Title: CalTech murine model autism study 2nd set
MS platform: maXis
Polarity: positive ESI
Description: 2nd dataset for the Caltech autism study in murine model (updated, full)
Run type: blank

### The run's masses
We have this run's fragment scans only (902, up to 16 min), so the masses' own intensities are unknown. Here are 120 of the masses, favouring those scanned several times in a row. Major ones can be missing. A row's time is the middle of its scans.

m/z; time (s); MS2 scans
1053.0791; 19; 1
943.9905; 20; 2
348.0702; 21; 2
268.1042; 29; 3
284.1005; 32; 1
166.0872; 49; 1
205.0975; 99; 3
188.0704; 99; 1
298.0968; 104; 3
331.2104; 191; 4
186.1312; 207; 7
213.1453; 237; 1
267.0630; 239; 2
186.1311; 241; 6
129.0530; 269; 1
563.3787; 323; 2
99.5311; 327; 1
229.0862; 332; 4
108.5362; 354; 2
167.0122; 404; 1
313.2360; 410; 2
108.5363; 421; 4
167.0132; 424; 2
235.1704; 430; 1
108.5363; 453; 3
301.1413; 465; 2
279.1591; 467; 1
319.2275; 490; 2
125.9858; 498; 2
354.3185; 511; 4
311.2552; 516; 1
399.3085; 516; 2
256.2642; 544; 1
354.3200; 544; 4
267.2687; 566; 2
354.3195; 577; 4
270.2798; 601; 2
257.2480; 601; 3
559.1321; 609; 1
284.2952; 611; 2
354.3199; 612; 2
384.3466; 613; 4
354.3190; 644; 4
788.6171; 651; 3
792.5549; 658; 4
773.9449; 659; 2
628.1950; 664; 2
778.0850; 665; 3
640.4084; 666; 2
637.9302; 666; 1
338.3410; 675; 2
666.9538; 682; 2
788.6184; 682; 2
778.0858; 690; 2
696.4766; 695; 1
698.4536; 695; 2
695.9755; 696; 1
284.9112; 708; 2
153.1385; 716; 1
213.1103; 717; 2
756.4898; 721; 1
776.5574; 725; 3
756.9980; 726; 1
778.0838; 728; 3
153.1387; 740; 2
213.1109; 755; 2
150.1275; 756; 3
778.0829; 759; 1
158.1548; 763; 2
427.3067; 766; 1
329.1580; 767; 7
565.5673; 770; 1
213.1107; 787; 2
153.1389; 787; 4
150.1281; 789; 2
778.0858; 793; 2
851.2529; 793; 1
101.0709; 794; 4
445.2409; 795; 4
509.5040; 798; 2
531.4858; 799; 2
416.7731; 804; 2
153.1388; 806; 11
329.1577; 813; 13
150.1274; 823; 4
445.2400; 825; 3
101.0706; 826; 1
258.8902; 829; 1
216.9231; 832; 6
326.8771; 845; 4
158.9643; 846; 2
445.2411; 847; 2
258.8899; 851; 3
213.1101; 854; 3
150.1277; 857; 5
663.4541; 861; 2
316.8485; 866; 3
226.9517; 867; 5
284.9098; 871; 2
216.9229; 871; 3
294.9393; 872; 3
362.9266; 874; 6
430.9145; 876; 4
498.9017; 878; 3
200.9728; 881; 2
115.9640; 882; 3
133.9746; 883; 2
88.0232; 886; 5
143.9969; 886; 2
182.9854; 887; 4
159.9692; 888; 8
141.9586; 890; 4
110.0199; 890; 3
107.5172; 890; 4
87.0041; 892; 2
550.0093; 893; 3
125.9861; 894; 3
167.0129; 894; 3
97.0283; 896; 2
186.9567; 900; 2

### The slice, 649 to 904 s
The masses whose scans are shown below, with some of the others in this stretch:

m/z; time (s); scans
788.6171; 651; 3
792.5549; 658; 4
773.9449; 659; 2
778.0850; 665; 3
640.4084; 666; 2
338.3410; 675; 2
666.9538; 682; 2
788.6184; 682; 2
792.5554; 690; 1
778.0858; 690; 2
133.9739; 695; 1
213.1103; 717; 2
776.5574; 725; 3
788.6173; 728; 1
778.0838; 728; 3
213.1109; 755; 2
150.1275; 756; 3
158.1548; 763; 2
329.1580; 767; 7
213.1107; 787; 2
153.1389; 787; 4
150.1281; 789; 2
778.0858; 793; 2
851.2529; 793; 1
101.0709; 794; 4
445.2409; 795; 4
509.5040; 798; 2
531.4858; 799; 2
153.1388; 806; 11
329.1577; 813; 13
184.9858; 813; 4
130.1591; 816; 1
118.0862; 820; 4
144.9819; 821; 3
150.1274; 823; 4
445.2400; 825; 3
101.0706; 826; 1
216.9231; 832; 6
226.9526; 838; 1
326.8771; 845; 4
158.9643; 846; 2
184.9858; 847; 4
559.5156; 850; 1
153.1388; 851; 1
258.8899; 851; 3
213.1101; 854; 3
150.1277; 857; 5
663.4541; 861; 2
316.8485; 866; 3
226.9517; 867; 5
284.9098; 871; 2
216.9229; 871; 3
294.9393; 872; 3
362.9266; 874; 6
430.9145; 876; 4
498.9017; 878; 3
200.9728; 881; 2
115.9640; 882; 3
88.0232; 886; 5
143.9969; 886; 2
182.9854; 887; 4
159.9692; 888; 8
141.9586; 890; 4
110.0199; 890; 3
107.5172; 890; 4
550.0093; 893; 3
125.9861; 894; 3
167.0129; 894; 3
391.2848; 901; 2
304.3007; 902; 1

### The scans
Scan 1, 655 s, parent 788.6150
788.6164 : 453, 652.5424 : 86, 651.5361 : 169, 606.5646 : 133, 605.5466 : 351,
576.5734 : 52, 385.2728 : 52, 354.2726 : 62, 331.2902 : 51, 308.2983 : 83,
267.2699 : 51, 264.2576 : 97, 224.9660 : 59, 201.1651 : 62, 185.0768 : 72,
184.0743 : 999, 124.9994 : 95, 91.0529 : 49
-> Fragment formulas: 652.5424 C39H75NO4P+, 606.5646 C42H72NO+, 184.0743 C5H15NO4P+, 124.9994 C2H6O4P+. Likely the lipid PC 36:1 (C44H86NO8P, [M+H]+). Confidence 0.81.

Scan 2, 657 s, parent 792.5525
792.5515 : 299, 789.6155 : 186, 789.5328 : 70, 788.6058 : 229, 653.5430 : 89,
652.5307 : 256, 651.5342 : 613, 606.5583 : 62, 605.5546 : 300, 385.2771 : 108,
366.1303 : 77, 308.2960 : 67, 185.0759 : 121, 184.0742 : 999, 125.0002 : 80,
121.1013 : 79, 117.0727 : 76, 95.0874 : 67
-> Assigned product ions: 184.0742 C5H15NO4P+, 125.0002 C2H6O4P+. The ion is C45H79NO8P+. Confidence 0.97. Likely class: Glycerophospholipids.

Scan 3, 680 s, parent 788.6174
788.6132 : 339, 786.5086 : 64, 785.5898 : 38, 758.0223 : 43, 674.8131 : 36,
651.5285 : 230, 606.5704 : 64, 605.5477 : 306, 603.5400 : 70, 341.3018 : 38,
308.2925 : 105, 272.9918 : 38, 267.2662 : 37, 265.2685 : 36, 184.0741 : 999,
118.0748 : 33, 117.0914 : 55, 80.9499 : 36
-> Level 3: PC 36:1 | C44H86NO8P | [M+H]+. Only the total of carbons and double bonds is known.

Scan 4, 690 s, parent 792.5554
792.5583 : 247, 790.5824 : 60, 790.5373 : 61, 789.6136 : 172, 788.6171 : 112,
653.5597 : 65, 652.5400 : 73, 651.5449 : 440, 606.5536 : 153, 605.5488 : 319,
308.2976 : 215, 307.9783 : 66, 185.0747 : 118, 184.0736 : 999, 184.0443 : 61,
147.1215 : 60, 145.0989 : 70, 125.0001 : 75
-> Best ion formula, uncertain: C45H79NO8P+. Confidence 0.81.

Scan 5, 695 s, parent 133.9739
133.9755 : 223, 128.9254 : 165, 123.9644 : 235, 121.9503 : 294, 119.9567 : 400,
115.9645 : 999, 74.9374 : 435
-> Reads as inorganic or metal-containing ion. Confidence 0.80.

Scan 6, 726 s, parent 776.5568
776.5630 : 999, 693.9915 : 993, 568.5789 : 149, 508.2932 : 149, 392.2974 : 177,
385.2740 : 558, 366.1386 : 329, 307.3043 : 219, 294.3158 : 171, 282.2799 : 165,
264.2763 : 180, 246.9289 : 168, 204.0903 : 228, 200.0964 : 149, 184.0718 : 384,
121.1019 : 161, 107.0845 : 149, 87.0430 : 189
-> Assigned product ions: 392.2974 C27H38NO+, 294.3158 C20H40N+, 282.2799 C18H36NO+, 87.0430 C4H7O2+. Best ion formula, uncertain: C45H79NO7P+.

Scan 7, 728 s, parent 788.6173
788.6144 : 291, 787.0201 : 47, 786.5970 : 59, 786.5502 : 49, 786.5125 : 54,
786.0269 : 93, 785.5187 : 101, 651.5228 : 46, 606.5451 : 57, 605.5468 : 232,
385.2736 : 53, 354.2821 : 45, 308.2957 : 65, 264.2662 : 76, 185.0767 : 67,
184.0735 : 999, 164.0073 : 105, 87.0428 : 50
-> Assigned product ions: 606.5451 C38H72NO4+, 354.2821 C24H36NO+, 308.2957 C20H38NO+, 184.0735 C5H15NO4P+. phosphatidylcholine; PC 36:1; C44H86NO8P; [M+H]+. Only the total of carbons and double bonds is known.

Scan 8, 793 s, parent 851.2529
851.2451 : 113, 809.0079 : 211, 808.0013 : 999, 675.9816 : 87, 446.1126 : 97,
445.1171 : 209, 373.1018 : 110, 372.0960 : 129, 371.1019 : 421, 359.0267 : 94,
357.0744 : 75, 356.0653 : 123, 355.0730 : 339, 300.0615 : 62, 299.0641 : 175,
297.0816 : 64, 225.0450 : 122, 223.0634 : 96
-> Reads as siloxane background ion. Confidence 0.95.

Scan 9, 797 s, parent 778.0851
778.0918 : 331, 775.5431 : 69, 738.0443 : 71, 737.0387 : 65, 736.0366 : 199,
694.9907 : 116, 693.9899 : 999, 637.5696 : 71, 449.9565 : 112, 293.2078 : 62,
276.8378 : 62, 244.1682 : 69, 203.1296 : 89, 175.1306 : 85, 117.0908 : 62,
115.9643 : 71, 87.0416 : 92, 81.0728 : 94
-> Losses from the precursor: C3H6 to 736.0366.

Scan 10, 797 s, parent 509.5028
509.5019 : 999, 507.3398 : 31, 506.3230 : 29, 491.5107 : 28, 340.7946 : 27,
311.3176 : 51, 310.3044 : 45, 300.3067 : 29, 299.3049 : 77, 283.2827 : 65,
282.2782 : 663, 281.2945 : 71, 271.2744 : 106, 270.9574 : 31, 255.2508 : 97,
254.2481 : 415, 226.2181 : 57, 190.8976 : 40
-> Likely formula C32H64N2O2 ([M+H]+, ion C32H65N2O2+). Confidence 0.90.
Chance of each structure for C32H64N2O2 [M+H]+:
  N-[2-(tetradecanoylamino)ethyl]hexadecanamide, CCCCCCCCCCCCCCCC(=O)NCCNC(=O)CCCCCCCCCCCCC 0.50
  something else 0.50

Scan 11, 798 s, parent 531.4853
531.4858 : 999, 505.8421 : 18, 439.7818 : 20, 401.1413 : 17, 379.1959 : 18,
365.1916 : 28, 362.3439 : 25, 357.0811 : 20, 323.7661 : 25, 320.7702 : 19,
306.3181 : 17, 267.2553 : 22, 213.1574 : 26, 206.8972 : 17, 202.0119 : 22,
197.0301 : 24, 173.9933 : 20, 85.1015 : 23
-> Elutes with scan 10, and together they fit one molecule, C32H64N2O2, as [M+H]+ there and [M+Na]+ here. The ion is then C32H64N2NaO2+.

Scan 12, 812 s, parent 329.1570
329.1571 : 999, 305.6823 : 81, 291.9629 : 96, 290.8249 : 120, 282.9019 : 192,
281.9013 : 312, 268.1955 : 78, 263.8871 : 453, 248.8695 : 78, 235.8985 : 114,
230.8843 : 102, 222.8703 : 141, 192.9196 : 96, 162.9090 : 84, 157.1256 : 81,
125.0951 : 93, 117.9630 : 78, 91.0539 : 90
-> Unassigned.

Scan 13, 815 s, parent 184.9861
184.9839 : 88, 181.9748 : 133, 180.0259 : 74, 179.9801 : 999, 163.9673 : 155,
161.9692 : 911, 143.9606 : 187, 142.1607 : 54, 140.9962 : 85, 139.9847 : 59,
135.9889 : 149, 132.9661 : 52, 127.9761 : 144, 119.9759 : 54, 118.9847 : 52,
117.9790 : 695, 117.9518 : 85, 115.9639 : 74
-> Reads as inorganic or metal-containing ion. Confidence 0.80.

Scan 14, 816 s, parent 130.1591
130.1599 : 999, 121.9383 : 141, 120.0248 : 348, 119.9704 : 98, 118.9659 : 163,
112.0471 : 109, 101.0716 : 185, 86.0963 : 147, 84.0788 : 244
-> The ion is C8H20N+.

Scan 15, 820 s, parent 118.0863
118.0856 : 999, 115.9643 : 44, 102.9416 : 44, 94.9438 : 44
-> Best ion formula, uncertain: C5H12NO2+.

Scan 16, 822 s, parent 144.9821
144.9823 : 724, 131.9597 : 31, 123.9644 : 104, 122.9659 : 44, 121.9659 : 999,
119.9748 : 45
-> Reads as inorganic or metal-containing ion. Confidence 0.80.

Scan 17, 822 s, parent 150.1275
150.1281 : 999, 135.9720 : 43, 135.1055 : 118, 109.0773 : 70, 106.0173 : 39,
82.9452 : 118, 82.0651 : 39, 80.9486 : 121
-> Best ion formula, uncertain: C10H16N+. A better scan would help confirm this.

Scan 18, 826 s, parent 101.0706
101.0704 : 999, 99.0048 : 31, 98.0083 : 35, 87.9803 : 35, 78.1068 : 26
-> Best ion formula, uncertain: C4H9N2O+. A better scan would help confirm this.

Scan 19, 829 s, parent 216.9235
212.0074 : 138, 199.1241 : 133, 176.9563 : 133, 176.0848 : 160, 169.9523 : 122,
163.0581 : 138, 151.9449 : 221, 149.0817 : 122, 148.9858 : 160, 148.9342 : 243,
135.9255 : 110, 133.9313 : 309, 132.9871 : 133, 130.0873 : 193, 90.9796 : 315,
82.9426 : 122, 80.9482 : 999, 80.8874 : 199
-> Best ion formula, uncertain: C5H4Cl3O3+. A better scan would help confirm this.

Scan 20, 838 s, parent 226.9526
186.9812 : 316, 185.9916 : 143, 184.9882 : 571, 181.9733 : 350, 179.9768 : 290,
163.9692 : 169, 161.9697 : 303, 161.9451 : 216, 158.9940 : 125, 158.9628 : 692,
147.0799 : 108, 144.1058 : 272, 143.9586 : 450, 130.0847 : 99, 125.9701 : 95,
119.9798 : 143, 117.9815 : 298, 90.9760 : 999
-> Reads as salt cluster ion. Confidence 0.80.

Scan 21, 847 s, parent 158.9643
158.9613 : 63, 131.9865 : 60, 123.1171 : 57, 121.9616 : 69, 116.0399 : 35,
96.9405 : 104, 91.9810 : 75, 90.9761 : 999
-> Reads as salt cluster ion. A better scan would help confirm this. Confidence 0.95.

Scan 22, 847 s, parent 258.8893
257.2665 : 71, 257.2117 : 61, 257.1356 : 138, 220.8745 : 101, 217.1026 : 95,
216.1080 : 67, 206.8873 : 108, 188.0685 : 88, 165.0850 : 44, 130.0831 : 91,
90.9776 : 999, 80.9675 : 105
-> Reads as inorganic or metal-containing ion. A better scan would help confirm this. Confidence 0.77.

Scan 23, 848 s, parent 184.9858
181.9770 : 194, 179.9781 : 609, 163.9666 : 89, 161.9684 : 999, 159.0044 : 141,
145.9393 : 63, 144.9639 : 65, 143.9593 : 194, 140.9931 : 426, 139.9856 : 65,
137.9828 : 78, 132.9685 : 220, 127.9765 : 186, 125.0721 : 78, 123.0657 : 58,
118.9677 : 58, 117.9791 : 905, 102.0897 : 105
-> Reads as inorganic or metal-containing ion. Confidence 0.80.

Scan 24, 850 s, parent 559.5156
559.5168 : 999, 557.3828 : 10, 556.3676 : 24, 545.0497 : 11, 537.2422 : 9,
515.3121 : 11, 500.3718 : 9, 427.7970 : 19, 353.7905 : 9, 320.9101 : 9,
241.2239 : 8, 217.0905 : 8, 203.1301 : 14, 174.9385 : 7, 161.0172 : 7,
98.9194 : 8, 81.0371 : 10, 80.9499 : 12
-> Best ion formula, uncertain: C34H68N2NaO2+. This ion alone may not settle the call.

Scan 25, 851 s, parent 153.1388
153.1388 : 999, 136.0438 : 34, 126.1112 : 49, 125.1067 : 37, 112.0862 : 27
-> Best ion formula, uncertain: C9H17N2+.

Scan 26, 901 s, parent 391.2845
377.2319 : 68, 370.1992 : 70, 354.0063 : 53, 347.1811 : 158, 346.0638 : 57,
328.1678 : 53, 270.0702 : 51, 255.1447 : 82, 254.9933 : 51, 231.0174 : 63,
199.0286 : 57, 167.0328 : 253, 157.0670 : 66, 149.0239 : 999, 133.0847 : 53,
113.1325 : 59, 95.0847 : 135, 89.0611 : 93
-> Likely formula C24H38O4 ([M+H]+, ion C24H39O4+). Confidence 0.90.
Chance of each structure for C24H38O4 [M+H]+:
  2-hexadecoxycarbonylbenzoic acid, CCCCCCCCCCCCCCCCOC(=O)c1ccccc1C(=O)O 0.07
  Dioctyl Phthalate, CCCCCCCCOC(=O)c1ccccc1C(=O)OCCCCCCCC 0.04
  something else 0.89

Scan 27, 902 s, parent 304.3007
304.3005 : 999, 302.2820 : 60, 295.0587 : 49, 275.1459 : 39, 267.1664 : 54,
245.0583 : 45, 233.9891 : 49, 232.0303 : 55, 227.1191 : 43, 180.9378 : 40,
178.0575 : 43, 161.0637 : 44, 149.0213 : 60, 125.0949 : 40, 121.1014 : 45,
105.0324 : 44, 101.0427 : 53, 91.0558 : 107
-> Best ion formula, uncertain: C21H38N+.

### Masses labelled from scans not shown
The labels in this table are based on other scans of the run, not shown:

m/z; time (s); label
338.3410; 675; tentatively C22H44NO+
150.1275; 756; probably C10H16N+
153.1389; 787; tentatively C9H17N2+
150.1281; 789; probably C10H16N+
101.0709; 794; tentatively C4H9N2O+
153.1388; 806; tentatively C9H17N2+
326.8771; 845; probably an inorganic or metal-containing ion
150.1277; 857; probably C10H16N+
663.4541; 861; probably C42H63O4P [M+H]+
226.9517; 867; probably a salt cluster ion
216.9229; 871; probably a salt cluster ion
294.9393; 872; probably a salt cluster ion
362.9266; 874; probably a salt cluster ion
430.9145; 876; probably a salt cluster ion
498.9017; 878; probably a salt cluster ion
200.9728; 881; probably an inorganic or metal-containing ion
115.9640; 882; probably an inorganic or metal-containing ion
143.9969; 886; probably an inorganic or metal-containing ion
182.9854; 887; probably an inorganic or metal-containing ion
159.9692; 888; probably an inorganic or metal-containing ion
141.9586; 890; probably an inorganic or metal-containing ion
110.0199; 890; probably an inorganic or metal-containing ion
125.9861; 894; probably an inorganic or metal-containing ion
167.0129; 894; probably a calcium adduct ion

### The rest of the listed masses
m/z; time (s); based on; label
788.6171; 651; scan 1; likely PC 36:1, C44H86NO8P [M+H]+
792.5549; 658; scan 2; C45H79NO8P+
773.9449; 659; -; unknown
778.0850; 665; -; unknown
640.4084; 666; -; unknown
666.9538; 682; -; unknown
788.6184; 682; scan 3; PC 36:1, C44H86NO8P [M+H]+
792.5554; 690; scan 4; tentatively C45H79NO8P+
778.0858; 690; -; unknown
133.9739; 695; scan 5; probably an inorganic or metal-containing ion
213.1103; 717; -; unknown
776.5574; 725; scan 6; tentatively C45H79NO7P+
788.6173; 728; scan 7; PC 36:1, C44H86NO8P [M+H]+
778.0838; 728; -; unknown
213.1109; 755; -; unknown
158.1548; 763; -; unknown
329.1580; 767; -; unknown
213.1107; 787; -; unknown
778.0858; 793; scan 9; unknown
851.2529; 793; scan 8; probably a siloxane background ion
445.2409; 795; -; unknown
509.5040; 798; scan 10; probably C32H64N2O2 [M+H]+
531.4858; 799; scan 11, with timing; probably [M+Na]+ of the molecule that gives 509.5040 (C32H64N2O2)
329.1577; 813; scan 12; unknown
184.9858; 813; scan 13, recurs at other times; probably an inorganic or metal-containing ion (perhaps background, or a peak's tail)
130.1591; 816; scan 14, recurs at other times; probably C8H20N+ (perhaps background, or a peak's tail)
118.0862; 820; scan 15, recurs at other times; tentatively C5H12NO2+ (perhaps background, or a peak's tail)
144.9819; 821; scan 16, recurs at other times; probably an inorganic or metal-containing ion (perhaps background, or a peak's tail)
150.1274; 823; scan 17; tentatively C10H16N+
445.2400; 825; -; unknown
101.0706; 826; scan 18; tentatively C4H9N2O+
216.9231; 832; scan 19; tentatively C5H4Cl3O3+
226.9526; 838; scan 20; probably a salt cluster ion
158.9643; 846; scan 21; probably a salt cluster ion
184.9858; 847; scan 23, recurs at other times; probably an inorganic or metal-containing ion (perhaps background, or a peak's tail)
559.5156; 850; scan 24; tentatively C34H68N2NaO2+
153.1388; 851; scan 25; tentatively C9H17N2+
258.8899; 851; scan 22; probably an inorganic or metal-containing ion
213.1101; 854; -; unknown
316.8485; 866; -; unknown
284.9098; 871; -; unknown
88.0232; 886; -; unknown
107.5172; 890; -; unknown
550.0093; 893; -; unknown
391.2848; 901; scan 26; probably C24H38O4 [M+H]+
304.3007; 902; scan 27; tentatively C21H38N+

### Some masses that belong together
- At 798 s, 2 masses probably come from one molecule, C32H64N2O2: 509.5040 [M+H]+ and 531.4858 [M+Na]+.